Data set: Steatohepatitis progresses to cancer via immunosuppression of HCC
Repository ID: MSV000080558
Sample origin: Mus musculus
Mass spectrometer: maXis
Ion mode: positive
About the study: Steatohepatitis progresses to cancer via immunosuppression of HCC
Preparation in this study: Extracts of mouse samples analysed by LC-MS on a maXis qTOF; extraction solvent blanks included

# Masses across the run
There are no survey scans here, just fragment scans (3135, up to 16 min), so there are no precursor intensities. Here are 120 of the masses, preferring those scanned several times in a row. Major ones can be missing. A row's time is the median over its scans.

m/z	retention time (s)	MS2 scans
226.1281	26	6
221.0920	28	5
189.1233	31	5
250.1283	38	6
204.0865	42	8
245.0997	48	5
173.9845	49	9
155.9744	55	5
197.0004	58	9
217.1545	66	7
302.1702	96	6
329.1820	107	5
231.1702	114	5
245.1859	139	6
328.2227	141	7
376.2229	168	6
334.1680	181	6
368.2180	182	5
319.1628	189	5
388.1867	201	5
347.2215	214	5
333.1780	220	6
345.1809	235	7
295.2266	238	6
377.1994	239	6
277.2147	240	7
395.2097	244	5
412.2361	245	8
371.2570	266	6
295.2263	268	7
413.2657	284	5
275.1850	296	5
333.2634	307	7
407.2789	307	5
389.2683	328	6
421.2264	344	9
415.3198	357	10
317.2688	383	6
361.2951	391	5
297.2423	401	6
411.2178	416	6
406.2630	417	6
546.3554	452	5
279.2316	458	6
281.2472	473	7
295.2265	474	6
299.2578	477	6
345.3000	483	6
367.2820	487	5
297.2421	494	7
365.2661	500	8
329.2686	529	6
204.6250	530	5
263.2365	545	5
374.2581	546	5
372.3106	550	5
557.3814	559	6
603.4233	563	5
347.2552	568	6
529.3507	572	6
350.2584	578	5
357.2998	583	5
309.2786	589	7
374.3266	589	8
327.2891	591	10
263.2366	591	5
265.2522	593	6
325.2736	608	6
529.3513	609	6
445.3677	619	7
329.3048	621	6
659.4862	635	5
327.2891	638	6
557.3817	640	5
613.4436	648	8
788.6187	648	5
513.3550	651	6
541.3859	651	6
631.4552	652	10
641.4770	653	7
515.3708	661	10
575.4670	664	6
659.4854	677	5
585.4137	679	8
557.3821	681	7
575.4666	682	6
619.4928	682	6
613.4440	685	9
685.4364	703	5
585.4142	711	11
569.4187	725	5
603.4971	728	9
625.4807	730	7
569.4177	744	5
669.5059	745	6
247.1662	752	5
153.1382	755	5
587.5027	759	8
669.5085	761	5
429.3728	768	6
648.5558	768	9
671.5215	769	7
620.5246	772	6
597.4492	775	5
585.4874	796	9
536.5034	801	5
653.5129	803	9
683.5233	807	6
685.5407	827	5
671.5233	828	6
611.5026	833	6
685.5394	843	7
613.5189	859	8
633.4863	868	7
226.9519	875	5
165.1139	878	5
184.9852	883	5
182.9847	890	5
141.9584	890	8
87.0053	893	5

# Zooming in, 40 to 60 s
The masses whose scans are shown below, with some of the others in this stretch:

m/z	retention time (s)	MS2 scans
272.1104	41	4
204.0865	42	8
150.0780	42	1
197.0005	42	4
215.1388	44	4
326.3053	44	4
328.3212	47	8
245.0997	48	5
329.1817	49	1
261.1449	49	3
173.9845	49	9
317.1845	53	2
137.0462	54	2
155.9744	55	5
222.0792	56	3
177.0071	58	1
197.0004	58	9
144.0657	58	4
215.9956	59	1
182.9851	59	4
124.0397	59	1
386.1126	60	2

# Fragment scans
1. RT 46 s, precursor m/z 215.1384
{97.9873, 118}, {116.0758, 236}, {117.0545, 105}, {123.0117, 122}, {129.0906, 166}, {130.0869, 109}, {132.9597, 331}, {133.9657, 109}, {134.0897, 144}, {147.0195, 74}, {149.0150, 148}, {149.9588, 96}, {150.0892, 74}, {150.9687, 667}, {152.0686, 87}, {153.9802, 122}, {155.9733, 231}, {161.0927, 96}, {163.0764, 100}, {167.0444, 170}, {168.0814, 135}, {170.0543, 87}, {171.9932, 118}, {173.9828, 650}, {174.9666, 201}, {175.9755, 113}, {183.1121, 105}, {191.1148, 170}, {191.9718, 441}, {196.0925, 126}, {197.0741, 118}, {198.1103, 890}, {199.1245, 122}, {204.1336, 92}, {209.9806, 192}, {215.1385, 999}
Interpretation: Best ion formula, uncertain: C10H19N2O3+. A better scan would help confirm this. Much of the strong signal is not assigned to this ion.

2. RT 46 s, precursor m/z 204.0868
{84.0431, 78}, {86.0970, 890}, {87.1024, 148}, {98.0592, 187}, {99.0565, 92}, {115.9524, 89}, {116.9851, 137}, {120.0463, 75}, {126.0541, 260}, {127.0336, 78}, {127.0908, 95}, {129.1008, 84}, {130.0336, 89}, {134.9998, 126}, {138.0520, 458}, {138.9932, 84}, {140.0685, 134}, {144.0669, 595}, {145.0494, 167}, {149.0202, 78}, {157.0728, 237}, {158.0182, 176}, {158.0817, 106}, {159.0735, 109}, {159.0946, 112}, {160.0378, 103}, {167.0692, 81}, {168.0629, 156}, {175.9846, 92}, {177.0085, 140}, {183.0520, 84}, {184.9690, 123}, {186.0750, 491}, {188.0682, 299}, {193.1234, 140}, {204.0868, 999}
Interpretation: Ion formula C8H14NO5+; adduct and structure open.

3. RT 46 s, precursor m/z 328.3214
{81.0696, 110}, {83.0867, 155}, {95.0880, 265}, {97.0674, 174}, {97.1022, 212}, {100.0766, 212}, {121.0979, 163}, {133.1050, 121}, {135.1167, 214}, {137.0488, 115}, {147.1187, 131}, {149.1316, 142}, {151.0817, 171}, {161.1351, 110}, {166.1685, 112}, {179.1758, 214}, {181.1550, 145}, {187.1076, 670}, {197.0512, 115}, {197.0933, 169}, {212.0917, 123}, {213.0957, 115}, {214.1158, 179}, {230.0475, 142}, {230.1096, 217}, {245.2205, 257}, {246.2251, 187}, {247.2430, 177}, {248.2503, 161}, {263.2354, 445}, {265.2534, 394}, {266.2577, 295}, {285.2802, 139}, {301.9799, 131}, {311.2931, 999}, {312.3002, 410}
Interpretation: Ion formula C20H42NO2+; adduct and structure open. Much of the strong signal is not assigned to this ion.

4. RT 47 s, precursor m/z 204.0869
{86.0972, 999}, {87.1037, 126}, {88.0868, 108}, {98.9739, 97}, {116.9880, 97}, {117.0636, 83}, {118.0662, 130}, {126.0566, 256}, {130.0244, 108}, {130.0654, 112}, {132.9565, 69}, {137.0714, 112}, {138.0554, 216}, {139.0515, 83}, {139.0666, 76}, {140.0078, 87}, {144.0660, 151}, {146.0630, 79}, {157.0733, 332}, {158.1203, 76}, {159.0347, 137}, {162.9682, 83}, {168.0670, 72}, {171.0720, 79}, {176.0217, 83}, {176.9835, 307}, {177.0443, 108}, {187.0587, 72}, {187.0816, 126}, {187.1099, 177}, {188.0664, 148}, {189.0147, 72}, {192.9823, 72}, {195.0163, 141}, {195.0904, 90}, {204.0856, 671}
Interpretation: C8H14NO5+; most likely C8H13NO5 as [M+H]+. No structure assigned.

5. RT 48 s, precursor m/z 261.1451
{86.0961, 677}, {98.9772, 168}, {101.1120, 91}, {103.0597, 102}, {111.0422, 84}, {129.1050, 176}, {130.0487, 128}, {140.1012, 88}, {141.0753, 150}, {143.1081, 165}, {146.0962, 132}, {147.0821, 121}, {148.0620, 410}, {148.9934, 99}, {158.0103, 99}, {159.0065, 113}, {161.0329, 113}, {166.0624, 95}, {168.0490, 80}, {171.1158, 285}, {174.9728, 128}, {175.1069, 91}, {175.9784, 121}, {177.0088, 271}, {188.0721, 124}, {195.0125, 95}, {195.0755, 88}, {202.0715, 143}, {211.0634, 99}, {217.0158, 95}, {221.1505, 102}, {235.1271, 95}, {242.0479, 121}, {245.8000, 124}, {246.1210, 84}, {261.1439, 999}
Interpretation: Ion formula C11H21N2O5+; adduct and structure open. A better scan would help confirm this.

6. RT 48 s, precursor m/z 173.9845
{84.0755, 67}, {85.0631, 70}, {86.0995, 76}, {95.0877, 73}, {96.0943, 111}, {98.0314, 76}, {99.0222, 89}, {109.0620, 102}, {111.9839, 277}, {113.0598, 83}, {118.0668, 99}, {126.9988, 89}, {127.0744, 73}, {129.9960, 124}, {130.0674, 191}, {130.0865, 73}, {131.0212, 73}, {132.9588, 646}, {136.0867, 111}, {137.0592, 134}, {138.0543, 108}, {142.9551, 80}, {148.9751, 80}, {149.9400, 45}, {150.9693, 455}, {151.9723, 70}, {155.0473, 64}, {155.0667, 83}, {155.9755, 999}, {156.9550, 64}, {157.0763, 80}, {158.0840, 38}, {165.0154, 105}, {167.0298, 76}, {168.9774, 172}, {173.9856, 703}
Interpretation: Best ion formula, uncertain: C5H4NO4S+. A better scan would help confirm this. Confidence 0.73.
Peak formulas, by exact mass:
  173.9856 C5H4NO4S+ (precursor)
  132.9588 C3HO4S+ loss of C2H3N
  129.9960 C4H4NO2S+ loss of CO2

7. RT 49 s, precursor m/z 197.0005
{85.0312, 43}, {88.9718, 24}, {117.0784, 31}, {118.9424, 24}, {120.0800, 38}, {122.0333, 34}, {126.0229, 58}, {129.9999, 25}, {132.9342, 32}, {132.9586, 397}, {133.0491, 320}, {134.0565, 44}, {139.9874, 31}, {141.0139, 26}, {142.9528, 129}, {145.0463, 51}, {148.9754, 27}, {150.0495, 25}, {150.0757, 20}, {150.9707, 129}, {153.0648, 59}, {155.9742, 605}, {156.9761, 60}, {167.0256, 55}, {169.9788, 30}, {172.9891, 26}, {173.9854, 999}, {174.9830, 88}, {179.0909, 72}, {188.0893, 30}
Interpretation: Likely inorganic or metal-containing ion. Confidence 0.80.

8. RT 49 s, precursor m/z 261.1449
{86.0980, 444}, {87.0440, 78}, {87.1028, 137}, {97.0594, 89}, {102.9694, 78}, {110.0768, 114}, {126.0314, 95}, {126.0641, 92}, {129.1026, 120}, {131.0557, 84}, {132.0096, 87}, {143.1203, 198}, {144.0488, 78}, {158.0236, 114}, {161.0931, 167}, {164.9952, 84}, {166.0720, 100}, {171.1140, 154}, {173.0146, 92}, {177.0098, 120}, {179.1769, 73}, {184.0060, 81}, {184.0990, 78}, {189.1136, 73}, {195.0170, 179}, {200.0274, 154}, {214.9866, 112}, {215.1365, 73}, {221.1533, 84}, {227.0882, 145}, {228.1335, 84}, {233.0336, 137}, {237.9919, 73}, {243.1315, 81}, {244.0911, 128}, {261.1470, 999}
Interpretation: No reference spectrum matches. Formula: undetermined. Mass differences fit C5H8O4 to 129.1026. Small ions: 129.1026 C6H13N2O+, 87.0440 C4H7O2+.

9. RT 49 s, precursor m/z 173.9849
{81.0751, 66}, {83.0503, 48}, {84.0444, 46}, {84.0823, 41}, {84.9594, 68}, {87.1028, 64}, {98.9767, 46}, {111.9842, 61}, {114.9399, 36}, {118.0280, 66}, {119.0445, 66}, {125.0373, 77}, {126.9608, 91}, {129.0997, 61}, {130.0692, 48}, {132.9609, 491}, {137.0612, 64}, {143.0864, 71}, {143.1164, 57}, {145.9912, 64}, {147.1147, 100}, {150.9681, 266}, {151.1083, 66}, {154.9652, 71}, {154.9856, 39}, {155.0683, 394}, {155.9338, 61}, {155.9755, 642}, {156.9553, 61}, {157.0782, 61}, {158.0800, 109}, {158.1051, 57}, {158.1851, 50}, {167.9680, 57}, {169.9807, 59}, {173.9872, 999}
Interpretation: Best ion formula, uncertain: C5H4NO4S+. A better scan would help confirm this.

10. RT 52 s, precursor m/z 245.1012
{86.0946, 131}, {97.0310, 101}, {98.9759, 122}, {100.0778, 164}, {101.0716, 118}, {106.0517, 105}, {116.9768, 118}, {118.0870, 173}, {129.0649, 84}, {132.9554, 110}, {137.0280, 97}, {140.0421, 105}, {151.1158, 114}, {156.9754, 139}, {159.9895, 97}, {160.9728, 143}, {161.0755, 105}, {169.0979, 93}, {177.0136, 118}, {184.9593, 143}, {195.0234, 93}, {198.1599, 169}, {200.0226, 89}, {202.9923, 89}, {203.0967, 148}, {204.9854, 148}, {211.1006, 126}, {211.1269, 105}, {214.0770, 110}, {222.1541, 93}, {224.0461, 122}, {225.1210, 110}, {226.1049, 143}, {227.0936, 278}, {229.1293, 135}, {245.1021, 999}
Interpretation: Best ion formula, uncertain: C10H14N4NaO2+. Much of the strong signal is not assigned to this ion.

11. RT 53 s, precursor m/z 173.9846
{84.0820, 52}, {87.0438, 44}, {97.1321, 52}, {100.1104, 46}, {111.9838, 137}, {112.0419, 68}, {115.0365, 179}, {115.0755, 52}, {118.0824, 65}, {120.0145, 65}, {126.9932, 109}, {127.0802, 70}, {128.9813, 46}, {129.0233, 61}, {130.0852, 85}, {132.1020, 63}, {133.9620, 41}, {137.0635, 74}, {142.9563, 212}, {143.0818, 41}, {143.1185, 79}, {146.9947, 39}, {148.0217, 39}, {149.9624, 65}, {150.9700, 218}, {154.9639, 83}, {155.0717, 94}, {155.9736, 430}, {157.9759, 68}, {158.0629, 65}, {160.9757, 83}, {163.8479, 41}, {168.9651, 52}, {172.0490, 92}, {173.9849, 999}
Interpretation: Best ion formula, uncertain: C5H4NO4S+. A better scan would help confirm this.

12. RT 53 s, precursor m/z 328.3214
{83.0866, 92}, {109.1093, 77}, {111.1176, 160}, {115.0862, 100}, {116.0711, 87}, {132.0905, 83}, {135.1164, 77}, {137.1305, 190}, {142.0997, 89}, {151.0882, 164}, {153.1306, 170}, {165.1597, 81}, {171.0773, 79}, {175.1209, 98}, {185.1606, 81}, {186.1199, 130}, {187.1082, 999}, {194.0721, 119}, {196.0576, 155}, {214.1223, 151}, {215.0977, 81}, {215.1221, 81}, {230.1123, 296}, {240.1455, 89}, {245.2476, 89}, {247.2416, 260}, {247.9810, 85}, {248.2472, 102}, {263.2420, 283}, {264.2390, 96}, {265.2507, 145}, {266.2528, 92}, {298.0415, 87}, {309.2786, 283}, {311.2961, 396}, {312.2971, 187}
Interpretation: Best ion formula, uncertain: C20H42NO2+. Much of the strong signal is not assigned to this ion.

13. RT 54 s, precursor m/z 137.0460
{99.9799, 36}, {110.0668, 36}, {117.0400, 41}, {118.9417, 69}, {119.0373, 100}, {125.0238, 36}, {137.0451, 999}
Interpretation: Ion formula C5H5N4O+; adduct and structure open. A better scan would help confirm this.

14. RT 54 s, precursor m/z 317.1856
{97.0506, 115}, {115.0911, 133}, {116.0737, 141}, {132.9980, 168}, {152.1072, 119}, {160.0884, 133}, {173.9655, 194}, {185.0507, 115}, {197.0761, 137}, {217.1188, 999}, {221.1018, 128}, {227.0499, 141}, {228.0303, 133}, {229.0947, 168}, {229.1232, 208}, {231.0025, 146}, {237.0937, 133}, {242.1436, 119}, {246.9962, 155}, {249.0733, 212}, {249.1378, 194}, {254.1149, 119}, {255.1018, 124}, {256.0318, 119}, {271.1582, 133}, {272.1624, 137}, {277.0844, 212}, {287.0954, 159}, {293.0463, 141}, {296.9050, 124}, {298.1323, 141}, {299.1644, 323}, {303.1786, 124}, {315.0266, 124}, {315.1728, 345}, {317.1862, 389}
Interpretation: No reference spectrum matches. Formula: undetermined. Small ions: 152.1072 C9H14NO+, 97.0506 C3H5N4+.

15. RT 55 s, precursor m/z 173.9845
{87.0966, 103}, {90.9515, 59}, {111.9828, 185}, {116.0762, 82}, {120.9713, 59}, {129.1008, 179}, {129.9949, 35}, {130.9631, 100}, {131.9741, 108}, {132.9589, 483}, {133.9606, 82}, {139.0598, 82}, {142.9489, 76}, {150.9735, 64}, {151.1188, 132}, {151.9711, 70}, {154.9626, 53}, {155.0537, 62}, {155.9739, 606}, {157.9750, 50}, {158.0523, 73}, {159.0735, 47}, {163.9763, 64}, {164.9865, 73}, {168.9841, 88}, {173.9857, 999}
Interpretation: Likely inorganic or metal-containing ion. Confidence 0.65.

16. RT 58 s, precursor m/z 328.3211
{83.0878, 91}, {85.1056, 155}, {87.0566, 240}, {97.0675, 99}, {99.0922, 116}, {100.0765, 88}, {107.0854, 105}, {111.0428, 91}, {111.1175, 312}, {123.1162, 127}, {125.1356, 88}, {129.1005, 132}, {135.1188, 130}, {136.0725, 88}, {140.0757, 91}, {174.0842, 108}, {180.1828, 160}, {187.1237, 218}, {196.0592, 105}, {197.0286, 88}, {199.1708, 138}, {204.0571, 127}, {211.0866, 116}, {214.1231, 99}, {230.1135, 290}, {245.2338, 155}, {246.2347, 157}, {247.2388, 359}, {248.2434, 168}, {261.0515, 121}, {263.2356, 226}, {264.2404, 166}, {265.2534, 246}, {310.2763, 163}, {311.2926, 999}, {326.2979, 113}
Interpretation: Ion formula C20H42NO2+; adduct and structure open. Much of the strong signal is not assigned to this ion.

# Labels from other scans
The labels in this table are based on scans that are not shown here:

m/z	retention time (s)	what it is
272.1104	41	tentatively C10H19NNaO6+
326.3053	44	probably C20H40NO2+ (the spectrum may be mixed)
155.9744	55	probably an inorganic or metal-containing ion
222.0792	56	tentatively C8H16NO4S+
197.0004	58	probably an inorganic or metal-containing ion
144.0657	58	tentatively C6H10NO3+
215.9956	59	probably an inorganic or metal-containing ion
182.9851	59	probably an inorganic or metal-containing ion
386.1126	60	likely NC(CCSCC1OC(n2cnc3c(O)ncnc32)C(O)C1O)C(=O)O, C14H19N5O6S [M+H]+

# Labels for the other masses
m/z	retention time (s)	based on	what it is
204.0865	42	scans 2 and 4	probably C8H13NO5 [M+H]+
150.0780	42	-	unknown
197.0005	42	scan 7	probably an inorganic or metal-containing ion
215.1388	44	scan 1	tentatively C10H19N2O3+ (the spectrum may be mixed)
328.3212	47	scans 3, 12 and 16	probably C20H42NO2+ (the spectrum may be mixed)
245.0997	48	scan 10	tentatively C10H14N4NaO2+ (the spectrum may be mixed)
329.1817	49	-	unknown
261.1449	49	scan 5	probably C11H21N2O5+
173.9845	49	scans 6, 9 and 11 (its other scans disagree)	tentatively C5H4NO4S+
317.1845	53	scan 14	unknown
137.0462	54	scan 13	probably C5H5N4O+
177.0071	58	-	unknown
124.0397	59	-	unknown